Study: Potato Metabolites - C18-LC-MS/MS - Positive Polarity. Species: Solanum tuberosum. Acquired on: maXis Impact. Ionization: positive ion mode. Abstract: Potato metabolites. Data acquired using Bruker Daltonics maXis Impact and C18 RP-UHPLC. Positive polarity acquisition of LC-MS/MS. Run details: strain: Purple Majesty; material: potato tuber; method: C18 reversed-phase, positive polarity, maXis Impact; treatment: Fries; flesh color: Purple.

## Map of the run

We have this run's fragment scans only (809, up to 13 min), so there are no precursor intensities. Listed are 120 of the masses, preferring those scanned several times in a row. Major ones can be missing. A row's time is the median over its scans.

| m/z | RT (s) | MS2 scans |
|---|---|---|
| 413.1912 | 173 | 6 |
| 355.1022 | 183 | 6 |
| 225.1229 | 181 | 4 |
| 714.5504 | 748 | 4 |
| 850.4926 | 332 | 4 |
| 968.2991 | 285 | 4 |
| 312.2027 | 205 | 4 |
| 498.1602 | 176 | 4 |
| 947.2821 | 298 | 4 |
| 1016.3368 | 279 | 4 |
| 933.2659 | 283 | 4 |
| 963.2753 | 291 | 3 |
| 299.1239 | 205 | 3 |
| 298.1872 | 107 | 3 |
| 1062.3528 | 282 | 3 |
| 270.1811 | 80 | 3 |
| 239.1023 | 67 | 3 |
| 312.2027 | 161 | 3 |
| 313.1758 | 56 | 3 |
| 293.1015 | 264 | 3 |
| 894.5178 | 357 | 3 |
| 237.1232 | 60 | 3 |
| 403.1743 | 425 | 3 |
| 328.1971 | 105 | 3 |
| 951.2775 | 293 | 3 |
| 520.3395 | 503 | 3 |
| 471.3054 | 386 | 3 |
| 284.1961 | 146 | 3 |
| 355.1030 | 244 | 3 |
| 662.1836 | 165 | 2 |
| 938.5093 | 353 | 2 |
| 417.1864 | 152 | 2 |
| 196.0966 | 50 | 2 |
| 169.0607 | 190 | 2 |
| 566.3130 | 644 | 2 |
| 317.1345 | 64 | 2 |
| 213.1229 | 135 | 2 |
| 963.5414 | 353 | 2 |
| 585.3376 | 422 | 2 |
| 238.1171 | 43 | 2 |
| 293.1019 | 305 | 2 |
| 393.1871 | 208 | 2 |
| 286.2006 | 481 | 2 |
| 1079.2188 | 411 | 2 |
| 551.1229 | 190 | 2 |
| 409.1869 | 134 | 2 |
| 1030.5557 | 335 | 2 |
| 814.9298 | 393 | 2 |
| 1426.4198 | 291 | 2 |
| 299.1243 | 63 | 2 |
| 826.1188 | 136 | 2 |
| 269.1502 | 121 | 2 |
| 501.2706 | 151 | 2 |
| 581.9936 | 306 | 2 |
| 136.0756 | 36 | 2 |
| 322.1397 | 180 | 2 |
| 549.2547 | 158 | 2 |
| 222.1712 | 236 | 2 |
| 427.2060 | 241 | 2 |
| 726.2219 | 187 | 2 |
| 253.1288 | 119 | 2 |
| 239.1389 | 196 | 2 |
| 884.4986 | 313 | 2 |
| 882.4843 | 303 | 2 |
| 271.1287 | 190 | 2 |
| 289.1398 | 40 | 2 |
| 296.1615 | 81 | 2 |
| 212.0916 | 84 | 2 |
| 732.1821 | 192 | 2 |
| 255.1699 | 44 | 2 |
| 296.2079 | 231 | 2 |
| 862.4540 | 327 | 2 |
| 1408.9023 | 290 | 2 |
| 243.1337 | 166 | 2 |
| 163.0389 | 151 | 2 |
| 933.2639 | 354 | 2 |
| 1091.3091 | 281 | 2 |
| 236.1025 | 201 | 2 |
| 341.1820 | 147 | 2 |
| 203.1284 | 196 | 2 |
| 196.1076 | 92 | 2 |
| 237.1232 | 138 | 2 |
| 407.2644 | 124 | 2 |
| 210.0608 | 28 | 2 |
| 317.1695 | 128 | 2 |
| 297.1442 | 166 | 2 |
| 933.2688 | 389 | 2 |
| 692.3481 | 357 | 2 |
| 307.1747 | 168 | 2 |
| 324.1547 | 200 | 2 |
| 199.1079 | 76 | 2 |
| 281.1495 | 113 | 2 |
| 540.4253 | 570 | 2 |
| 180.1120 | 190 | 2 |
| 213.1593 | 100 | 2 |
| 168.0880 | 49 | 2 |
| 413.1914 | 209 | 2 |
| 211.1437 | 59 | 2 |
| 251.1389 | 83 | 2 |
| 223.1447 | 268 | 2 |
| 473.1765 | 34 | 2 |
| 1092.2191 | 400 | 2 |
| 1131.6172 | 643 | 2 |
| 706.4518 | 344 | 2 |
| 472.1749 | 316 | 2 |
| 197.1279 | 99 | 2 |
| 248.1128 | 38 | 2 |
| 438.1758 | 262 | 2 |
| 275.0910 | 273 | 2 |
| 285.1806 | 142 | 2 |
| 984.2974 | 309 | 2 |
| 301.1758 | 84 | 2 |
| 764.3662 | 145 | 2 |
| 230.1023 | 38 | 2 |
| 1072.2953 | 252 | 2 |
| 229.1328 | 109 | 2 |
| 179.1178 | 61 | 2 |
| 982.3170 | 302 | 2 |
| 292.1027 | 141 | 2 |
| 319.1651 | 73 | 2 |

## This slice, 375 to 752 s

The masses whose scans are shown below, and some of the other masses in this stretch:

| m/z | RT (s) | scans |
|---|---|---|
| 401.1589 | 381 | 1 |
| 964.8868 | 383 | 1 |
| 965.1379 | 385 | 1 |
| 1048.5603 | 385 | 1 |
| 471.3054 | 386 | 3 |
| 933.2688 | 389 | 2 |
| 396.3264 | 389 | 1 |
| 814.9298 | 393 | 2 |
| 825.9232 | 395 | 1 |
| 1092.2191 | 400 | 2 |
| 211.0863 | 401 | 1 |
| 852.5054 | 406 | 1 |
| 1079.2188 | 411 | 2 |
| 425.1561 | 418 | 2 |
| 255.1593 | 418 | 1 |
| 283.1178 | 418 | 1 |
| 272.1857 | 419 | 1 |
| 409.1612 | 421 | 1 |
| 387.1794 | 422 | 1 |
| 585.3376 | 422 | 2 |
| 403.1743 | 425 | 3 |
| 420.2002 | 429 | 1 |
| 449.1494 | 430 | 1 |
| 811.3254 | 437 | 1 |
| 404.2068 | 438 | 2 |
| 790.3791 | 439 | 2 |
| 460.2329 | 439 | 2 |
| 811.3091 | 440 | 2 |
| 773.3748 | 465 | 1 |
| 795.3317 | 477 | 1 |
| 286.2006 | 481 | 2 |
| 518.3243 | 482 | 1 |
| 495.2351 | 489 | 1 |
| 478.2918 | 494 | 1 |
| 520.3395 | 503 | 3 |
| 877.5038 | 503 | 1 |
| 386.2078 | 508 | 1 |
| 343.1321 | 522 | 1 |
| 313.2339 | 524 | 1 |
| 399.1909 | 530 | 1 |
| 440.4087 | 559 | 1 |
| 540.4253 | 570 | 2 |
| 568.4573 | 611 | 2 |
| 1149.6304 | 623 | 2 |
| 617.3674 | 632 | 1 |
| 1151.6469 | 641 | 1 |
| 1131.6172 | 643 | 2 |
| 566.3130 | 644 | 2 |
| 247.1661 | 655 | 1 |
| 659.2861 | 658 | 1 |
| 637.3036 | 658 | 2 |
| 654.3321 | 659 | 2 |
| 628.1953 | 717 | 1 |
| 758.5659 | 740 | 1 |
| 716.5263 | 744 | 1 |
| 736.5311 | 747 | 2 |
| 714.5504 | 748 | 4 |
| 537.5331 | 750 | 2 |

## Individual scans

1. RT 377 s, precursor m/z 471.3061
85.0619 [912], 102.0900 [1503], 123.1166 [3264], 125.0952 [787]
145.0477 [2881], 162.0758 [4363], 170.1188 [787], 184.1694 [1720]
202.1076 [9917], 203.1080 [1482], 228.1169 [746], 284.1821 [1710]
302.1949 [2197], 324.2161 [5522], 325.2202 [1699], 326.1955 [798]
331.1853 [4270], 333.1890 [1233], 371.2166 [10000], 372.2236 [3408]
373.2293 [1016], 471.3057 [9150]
Ion formula probably C24H43N2O7+.
Peak formulas, by exact mass: 123.1166 C9H15+; 125.0952 C8H13O+; 162.0758 C6H12NO4+; 184.1694 C11H22NO+; 202.1076 C9H16NO4+; 302.1949 C15H28NO5+; 324.2161 C18H30NO4+; 326.1955 C17H28NO5+; 331.1853 C15H27N2O6+; 371.2166 C18H31N2O6+; 372.2236 C18H32N2O6+•; 471.3057 precursor

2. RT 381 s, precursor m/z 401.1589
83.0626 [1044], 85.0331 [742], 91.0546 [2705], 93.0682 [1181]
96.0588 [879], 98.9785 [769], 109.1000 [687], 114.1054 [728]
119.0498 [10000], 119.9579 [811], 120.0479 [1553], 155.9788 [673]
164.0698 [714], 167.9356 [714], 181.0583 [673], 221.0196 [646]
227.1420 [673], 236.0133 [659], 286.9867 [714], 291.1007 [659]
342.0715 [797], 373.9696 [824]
Ion formula probably C22H25O7+.
Peak formulas, by exact mass: 91.0546 C7H7+; 109.1000 C8H13+; 119.0498 C8H7O+; 227.1420 C16H19O+; 291.1007 C19H15O3+

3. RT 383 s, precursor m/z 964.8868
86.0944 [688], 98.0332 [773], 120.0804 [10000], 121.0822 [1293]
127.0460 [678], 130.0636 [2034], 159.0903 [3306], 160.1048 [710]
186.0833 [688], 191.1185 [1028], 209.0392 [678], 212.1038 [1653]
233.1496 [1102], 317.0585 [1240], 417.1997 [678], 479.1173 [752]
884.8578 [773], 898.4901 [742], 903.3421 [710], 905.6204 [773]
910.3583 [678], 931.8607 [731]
Fragments with one fitting formula: 120.0804 C8H10N+. Commonly read as 120.0804 (phenylalanine immonium), though other structures fit.

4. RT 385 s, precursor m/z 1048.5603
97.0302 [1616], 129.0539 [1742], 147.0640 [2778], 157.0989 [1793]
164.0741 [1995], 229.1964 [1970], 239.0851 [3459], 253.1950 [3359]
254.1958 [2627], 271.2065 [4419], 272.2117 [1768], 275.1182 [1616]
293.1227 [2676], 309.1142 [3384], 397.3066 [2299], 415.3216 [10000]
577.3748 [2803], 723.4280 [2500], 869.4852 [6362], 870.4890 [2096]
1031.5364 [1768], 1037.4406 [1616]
No annotation.

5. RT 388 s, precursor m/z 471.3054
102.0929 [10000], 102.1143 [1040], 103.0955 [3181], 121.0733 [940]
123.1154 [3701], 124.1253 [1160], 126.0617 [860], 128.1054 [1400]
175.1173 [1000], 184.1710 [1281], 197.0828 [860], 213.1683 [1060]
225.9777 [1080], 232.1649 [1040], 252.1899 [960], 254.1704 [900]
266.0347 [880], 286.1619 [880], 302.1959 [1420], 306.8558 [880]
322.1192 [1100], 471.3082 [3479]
Ion formula probably C24H43N2O7+. A better scan would help confirm this.

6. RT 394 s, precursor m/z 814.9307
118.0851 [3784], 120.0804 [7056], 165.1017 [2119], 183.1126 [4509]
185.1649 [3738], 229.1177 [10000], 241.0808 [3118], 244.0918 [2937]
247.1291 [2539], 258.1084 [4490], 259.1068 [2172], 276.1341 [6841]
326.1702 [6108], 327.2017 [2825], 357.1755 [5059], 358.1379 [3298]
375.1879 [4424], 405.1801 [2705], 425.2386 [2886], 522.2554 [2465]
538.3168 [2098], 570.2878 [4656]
Fragments with one fitting formula: 120.0804 C8H10N+. Commonly read as 120.0804 (phenylalanine immonium), though other structures fit.

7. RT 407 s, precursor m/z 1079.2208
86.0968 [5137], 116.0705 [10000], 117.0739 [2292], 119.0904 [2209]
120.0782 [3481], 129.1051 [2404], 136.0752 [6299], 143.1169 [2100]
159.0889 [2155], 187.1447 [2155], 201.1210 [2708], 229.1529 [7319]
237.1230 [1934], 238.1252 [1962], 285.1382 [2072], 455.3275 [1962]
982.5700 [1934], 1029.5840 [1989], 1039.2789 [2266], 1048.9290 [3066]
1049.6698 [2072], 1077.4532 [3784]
Fragments with one fitting formula: 116.0705 C5H10NO2+, 86.0968 C5H12N+. Commonly read as 86.0968 (leucine or isoleucine immonium), though other structures fit.

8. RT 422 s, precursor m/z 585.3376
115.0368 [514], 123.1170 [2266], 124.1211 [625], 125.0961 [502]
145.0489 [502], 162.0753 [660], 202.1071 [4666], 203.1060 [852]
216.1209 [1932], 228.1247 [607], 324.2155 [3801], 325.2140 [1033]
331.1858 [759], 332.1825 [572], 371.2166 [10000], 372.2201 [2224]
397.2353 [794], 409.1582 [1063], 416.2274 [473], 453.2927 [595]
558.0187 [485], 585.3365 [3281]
Fragments with one fitting formula: 125.0961 C8H13O+, 123.1170 C9H15+.

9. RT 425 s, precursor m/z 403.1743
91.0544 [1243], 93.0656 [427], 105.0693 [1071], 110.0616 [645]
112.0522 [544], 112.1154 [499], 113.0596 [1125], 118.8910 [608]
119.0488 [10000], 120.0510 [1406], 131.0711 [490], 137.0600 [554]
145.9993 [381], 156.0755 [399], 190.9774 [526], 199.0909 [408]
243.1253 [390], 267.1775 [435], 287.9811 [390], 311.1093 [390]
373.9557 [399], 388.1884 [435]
Ion formula C22H27O7+; adduct and structure open.
Peak formulas, by exact mass: 91.0544 C7H7+; 105.0693 C8H9+; 113.0596 C6H9O2+; 119.0488 C8H7O+; 137.0600 C8H9O2+

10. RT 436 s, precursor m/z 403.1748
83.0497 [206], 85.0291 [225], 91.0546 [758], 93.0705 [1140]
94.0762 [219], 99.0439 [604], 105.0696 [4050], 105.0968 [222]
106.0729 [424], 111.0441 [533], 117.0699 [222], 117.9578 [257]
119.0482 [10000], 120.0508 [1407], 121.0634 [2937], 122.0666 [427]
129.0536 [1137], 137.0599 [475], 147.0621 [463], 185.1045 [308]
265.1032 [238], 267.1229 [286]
Ion C22H27O7+, likely [M+H]+ of C22H26O7; structure open. Likely class: Benzene and substituted derivatives.
Peak formulas, by exact mass: 91.0546 C7H7+; 93.0705 C7H9+; 99.0439 C5H7O2+; 105.0696 C8H9+; 111.0441 C6H7O2+; 119.0482 C8H7O+; 129.0536 C6H9O3+; 137.0599 C8H9O2+
Possible structures for C22H26O7 [M+H]+ (probability): Cc1ccc(C2OC3COC(c4ccc(CO)cc4)OC3C(C(O)CO)O2)cc1 (in silico): 0.06; Cc1ccc(C2OCC3OC(c4ccc(CO)cc4)OC(C(O)CO)C3O2)cc1 (in silico): 0.04; Cc1ccc(C(=O)OCC(O)C(O)C(O)C2COC(c3ccc(C)cc3)O2)cc1 (in silico): 0.04; something else: 0.86

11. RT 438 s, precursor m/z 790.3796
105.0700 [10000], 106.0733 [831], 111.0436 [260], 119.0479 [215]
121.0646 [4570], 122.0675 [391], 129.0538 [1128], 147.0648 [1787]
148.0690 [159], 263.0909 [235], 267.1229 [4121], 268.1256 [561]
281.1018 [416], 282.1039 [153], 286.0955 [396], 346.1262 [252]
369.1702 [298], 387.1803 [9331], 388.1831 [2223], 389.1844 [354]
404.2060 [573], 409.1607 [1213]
Ion formula probably C44H56NO12+. This ion alone may not settle the call.
Peak formulas, by exact mass: 105.0700 C8H9+; 121.0646 C8H9O+; 129.0538 C6H9O3+; 147.0648 C6H11O4+; 267.1229 C14H19O5+; 281.1018 C14H17O6+; 387.1803 C22H27O6+; 404.2060 C22H30NO6+

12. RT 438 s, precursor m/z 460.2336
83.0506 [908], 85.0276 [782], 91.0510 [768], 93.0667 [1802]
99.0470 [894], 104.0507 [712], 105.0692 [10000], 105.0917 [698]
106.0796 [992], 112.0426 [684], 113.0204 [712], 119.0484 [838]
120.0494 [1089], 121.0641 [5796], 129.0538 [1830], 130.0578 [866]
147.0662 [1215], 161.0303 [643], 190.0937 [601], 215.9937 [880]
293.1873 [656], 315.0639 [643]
Fragments with one fitting formula: 147.0662 C7H7N4+, 105.0692 C8H9+, 85.0276 C4H5O2+.

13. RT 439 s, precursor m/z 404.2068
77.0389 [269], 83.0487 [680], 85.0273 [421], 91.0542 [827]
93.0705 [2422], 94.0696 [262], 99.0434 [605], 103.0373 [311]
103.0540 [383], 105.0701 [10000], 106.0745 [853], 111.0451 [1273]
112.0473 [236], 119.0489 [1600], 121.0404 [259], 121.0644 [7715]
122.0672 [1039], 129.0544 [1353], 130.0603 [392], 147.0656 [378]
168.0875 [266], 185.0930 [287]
Ion C22H30NO6+, likely [M+NH4]+ of C22H26O6; structure open.
Peak formulas, by exact mass: 83.0487 C5H7O+; 85.0273 C4H5O2+; 91.0542 C7H7+; 93.0705 C7H9+; 99.0434 C5H7O2+; 105.0701 C8H9+; 119.0489 C8H7O+; 121.0644 C8H9O+; 129.0544 C6H9O3+
Possible structures for C22H26O6 [M+NH4]+ (probability): Cc1ccc(C2OC3COC(c4ccc(C)cc4)OC3C(C(O)CO)O2)cc1: 0.47; Cc1ccc(C2OCC(C(O)C(O)C3COC(c4ccc(C)cc4)O3)O2)cc1: 0.09; Cc1ccccc1C1OC2COC(c3ccccc3C)OC2C(C(O)CO)O1: 0.04; Cc1ccc(C2OCC(C3OC(c4ccc(C)cc4)OC3C(O)CO)O2)cc1: 0.03; something else: 0.37

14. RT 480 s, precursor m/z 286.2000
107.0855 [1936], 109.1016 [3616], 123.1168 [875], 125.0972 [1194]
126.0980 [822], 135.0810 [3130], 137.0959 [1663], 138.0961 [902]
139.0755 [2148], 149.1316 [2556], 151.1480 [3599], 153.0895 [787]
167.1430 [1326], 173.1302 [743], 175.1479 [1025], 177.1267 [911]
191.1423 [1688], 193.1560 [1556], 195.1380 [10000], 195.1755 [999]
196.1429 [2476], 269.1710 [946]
Ion C15H28NO4+, likely [M+NH4]+ of C15H24O4; structure open.
Peak formulas, by exact mass: 107.0855 C8H11+; 109.1016 C8H13+; 123.1168 C9H15+; 135.0810 C9H11O+; 137.0959 C9H13O+; 139.0755 C8H11O2+; 149.1316 C11H17+; 151.1480 C11H19+; 167.1430 C11H19O+; 175.1479 C13H19+; 177.1267 C12H17O+; 191.1423 C13H19O+; 195.1380 C12H19O2+ loss of C3H9NO2

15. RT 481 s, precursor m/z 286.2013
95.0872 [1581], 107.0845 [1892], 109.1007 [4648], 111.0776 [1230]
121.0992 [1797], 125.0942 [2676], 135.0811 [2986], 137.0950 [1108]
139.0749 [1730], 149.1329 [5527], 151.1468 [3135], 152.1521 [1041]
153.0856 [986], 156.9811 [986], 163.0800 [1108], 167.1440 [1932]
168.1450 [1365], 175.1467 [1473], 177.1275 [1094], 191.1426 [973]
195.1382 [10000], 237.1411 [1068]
Ion formula probably C15H28NO4+. This spectrum alone may not be enough to confirm it.
Peak formulas, by exact mass: 107.0845 C8H11+; 109.1007 C8H13+; 135.0811 C9H11O+; 137.0950 C9H13O+; 139.0749 C8H11O2+; 149.1329 C11H17+; 151.1468 C11H19+; 175.1467 C13H19+; 177.1275 C12H17O+; 191.1426 C13H19O+; 195.1382 C12H19O2+ loss of C3H9NO2

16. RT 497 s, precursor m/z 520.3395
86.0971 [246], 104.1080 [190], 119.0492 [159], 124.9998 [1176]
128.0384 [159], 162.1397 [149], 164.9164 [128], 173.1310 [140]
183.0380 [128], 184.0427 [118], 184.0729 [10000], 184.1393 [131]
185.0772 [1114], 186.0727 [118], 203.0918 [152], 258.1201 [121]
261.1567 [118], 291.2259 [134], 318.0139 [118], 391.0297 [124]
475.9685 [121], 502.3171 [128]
Ion C26H51NO7P+, likely [M+H]+ of C26H50NO7P; structure open. Likely class: Glycerophospholipids.
Peak formulas, by exact mass: 124.9998 C2H6O4P+; 184.0729 C5H15NO4P+

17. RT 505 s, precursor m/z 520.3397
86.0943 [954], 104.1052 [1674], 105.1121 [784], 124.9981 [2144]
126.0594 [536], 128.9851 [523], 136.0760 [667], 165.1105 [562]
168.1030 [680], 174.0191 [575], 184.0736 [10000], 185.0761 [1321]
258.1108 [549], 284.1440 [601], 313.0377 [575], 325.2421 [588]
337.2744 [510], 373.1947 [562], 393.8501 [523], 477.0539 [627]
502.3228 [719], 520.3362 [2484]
LPC 18:2, C26H50NO7P, [M+H]+; lysophosphatidylcholine by its class-specific fragments. The chain is known only by its carbons and double bonds.
Peak formulas, by exact mass: 136.0760 C8H10NO+; 184.0736 C5H15NO4P+; 258.1108 C15H16NO3+; 337.2744 C21H37O3+; 520.3362 precursor

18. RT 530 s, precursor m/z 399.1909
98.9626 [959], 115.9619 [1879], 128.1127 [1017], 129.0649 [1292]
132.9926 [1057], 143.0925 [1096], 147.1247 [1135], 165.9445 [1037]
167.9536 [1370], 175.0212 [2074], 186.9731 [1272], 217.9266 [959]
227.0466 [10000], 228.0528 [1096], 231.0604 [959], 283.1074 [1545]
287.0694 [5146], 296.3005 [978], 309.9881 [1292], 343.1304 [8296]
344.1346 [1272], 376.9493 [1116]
Ion formula probably C22H27N2O5+.

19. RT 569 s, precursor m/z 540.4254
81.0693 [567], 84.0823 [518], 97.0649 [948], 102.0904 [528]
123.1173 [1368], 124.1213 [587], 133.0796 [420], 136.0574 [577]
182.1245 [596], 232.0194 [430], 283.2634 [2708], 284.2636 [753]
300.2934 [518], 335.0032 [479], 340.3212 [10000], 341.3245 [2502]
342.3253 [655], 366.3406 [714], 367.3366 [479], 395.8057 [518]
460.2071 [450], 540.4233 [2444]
Ion formula probably C31H58NO6+. A better scan would help confirm this.
Peak formulas, by exact mass: 81.0693 C6H9+; 97.0649 C6H9O+; 102.0904 C5H12NO+; 123.1173 C9H15+; 283.2634 C18H35O2+; 340.3212 C21H42NO2+; 540.4233 precursor

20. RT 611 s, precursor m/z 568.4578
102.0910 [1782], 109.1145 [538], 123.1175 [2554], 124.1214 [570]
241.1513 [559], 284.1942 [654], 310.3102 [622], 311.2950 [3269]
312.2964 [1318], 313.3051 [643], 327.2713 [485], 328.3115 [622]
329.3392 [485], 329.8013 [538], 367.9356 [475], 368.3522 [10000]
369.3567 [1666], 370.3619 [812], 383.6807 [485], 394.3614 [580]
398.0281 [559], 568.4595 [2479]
Ion C33H62NO6+, likely [M+H]+ of C33H61NO6; structure open. A better scan would help confirm this.
Peak formulas, by exact mass: 102.0910 C5H12NO+; 310.3102 C20H40NO+; 311.2950 C20H39O2+; 329.3392 C21H45O2+; 368.3522 C23H46NO2+; 568.4595 precursor
Possible structures for C33H61NO6 [M+H]+ (probability): CCCCCCCCCCCCCCCCCC(=O)OCCN1C(C)(C)CC(OC(=O)CCC(=O)O)CC1(C)C (in silico): 0.18; something else: 0.82

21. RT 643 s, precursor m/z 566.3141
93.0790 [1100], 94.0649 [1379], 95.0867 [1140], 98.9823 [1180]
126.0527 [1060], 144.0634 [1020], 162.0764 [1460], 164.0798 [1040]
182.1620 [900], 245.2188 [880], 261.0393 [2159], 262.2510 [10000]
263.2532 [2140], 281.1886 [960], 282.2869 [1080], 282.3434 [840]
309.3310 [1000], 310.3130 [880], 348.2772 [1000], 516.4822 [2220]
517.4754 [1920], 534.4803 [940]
Fragments with one fitting formula: 94.0649 C6H8N+.

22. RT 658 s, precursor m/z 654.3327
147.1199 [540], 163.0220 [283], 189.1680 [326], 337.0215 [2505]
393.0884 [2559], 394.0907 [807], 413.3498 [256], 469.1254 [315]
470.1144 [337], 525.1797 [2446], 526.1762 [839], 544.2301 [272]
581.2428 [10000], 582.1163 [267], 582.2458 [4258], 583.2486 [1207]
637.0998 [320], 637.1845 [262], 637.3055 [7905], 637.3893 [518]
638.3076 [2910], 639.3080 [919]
Ion formula probably C33H54NO8P2+. This spectrum alone may not be enough to confirm it.
Peak formulas, by exact mass: 337.0215 C11H15O8P2+; 393.0884 C18H21NO5P2+•; 525.1797 C25H35O8P2+; 526.1762 C24H34NO8P2+; 581.2428 C29H43O8P2+ loss of C4H11N; 637.3055 C33H51O8P2+ loss of NH3

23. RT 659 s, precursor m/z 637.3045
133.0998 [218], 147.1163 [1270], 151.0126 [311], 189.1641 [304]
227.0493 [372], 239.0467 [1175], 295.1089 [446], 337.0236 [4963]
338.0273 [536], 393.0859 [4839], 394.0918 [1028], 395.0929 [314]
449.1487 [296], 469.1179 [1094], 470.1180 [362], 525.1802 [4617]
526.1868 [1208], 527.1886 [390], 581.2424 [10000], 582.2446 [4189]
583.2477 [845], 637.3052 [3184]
Ion formula probably C33H51O8P2+.
Peak formulas, by exact mass: 147.1163 C11H15+; 239.0467 C11H12O4P+; 295.1089 C15H20O4P+; 393.0859 C15H23O8P2+; 469.1179 C21H27O8P2+; 525.1802 C25H35O8P2+; 526.1868 C25H36O8P2+•; 581.2424 C29H43O8P2+ loss of C4H8; 637.3052 precursor
Possible structures for C33H50O8P2 [M+H]+ (probability): CC(C)(C)c1ccc(OP2(=O)OCC3(CO2)COP(=O)(Oc2ccc(C(C)(C)C)cc2C(C)(C)C)OC3)c(C(C)(C)C)c1: 0.47; something else: 0.53

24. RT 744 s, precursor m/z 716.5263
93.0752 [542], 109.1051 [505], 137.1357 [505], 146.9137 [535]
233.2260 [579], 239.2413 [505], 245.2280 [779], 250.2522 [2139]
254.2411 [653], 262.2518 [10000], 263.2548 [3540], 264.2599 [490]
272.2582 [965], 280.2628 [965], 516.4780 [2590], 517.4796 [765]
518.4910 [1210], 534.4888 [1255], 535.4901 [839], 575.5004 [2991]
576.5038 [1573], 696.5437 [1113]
Ion C39H75NO8P+, likely [M+H]+ of C39H74NO8P; structure open. Likely class: Glycerophospholipids.
Peak formulas, by exact mass: 233.2260 C17H29+; 250.2522 C17H32N+; 262.2518 C18H32N+; 272.2582 C16H34NO2+; 280.2628 C18H34NO+; 516.4780 C34H62NO2+; 518.4910 C34H64NO2+; 534.4888 C34H64NO3+; 575.5004 C37H67O4+

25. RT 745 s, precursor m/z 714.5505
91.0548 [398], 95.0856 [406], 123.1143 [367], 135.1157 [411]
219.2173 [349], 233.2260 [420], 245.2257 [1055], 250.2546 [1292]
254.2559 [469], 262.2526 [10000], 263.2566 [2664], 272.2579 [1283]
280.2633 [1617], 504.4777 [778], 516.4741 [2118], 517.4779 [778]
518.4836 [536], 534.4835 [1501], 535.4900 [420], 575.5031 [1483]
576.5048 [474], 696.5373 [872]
A weak lead: HexCer 34:2;O3, C40H75NO9, [M+H]+.
Peak formulas, by exact mass: 95.0856 C7H11+; 135.1157 C10H15+; 233.2260 C17H29+; 245.2257 C18H29+; 262.2526 C18H32N+; 272.2579 C16H34NO2+; 280.2633 C18H34NO+; 504.4777 C33H62NO2+; 575.5031 C37H67O4+; 696.5373 C40H74NO8+ loss of H2O

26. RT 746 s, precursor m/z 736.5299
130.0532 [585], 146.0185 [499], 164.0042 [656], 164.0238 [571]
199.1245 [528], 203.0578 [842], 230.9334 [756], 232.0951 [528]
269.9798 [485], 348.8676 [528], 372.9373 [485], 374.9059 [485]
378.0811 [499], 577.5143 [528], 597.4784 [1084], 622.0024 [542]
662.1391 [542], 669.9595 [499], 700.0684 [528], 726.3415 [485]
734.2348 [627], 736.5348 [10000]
Appears at about the same time as scan 25, and the two masses fit one molecule, C40H75NO9, as [M+H]+ there and [M+Na]+ here. The ion is then C40H75NNaO9+.

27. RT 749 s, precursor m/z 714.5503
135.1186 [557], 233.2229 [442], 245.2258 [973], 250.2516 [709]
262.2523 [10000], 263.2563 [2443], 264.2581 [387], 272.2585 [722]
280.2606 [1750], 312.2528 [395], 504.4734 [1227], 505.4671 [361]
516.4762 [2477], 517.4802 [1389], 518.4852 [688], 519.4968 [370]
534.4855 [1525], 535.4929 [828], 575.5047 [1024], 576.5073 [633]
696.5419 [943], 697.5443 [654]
A weak lead: HexCer 34:2;O3, C40H75NO9, [M+H]+.
Peak formulas, by exact mass: 245.2258 C18H29+; 250.2516 C17H32N+; 262.2523 C18H32N+; 272.2585 C16H34NO2+; 516.4762 C34H62NO2+; 517.4802 C31H65O5+; 534.4855 C34H64NO3+; 575.5047 C37H67O4+; 696.5419 C40H74NO8+ loss of H2O

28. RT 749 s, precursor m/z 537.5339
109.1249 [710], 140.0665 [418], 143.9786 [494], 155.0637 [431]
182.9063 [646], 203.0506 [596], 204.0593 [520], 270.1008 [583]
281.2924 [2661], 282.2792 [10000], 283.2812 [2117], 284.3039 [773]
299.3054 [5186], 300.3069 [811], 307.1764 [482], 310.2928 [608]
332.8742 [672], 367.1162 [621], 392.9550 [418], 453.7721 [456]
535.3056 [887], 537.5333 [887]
Ion C34H69N2O2+, likely [M+H]+ of C34H68N2O2; structure open. A better scan would help confirm this.
Peak formulas, by exact mass: 282.2792 C18H36NO+; 299.3054 C18H39N2O+; 537.5333 precursor
Possible structures for C34H68N2O2 [M+H]+ (probability): N-[2-(hexadecanoylamino)ethyl]hexadecanamide, CCCCCCCCCCCCCCCC(=O)NCCNC(=O)CCCCCCCCCCCCCCC: 0.28; 2-hexyl-N-[2-(2-hexyldecanoylamino)ethyl]decanamide, CCCCCCCCC(CCCCCC)C(=O)NCCNC(=O)C(CCCCCC)CCCCCCCC: 0.05; something else: 0.67

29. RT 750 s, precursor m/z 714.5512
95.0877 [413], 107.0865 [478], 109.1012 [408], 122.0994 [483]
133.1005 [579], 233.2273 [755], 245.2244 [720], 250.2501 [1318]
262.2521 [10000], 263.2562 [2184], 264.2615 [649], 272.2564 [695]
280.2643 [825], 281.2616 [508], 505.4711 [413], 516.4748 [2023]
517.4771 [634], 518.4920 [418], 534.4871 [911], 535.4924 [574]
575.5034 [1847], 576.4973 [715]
A weak lead: HexCer 34:2;O3, C40H75NO9, [M+H]+.
Peak formulas, by exact mass: 109.1012 C8H13+; 133.1005 C10H13+; 262.2521 C18H32N+; 272.2564 C16H34NO2+; 516.4748 C34H62NO2+; 518.4920 C34H64NO2+; 534.4871 C34H64NO3+; 575.5034 C37H67O4+; 576.4973 C36H66NO4+

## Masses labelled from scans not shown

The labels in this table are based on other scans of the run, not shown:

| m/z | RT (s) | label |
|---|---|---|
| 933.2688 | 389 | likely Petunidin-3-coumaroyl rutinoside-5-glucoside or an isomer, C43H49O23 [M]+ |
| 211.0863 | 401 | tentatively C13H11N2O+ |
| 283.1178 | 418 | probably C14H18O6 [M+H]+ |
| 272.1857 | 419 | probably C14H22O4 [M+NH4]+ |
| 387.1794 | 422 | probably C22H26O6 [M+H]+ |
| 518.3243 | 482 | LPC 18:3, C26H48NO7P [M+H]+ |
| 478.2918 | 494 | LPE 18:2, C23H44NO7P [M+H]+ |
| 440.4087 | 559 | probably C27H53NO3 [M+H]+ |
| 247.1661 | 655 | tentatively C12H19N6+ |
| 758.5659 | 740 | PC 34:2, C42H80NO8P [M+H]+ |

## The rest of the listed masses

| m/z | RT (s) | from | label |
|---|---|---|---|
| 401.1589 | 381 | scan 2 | tentatively C22H25O7+ |
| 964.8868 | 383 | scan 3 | unknown |
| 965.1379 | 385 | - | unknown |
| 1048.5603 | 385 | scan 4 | unknown |
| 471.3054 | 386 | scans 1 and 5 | tentatively C24H43N2O7+ |
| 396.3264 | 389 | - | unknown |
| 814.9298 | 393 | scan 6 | unknown |
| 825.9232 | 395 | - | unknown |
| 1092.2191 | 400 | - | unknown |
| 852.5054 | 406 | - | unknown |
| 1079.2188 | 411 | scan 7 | unknown |
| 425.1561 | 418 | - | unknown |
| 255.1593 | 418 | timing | probably [M+H]+ of the molecule that gives 272.1857 (C14H22O4) |
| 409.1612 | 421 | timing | probably [M+Na]+ of the molecule that gives 387.1794 (C22H26O6) |
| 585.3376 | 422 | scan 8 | unknown |
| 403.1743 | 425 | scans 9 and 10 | probably C22H26O7 [M+H]+ |
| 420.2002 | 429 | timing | probably [M+NH4]+ of the molecule that gives 403.1743 (C22H26O7) |
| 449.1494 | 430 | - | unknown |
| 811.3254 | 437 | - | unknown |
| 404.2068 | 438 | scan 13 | probably C22H26O6 [M+NH4]+ |
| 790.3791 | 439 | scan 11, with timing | probably [2M+NH4]+ of the molecule that gives 404.2068 (C22H26O6) |
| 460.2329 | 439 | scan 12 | unknown |
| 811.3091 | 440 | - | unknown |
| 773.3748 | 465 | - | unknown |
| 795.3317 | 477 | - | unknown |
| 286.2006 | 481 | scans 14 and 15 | probably C15H24O4 [M+NH4]+ |
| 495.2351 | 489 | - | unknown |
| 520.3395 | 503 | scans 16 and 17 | LPC 18:2, C26H50NO7P [M+H]+ |
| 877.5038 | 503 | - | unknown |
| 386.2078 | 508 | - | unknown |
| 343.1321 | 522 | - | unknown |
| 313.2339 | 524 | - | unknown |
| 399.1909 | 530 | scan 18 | tentatively C22H27N2O5+ |
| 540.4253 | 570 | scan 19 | tentatively C31H58NO6+ |
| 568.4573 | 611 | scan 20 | probably C33H61NO6 [M+H]+ |
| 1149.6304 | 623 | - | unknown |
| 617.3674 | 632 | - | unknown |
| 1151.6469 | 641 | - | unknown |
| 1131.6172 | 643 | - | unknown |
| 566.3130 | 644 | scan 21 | unknown |
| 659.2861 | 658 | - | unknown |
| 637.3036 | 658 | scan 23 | tentatively C33H51O8P2+ |
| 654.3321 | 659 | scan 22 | tentatively C33H54NO8P2+ |
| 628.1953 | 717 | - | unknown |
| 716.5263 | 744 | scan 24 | probably C39H74NO8P [M+H]+ |
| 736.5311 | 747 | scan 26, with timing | probably [M+Na]+ of the molecule that gives 714.5504 (tentatively HexCer 34:2;O3) |
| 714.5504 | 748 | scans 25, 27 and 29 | tentatively HexCer 34:2;O3, C40H75NO9 [M+H]+ |
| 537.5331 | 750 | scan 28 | probably C34H68N2O2 [M+H]+ |

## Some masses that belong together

- At 419 s, 2 masses probably come from one molecule, C14H22O4: 272.1857 [M+NH4]+ and 255.1593 [M+H]+.
- At 422 s, 2 masses probably come from one molecule, C22H26O6: 387.1794 [M+H]+ and 409.1612 [M+Na]+.
- At 425 s, 2 masses probably come from one molecule, C22H26O7: 403.1743 [M+H]+ and 420.2002 [M+NH4]+.
- At 438 s, 2 masses probably come from one molecule, C22H26O6: 404.2068 [M+NH4]+ and 790.3791 [2M+NH4]+.
- At 748 s, 2 masses probably come from one molecule, tentatively HexCer 34:2;O3 (C40H75NO9): 714.5504 [M+H]+ and 736.5311 [M+Na]+.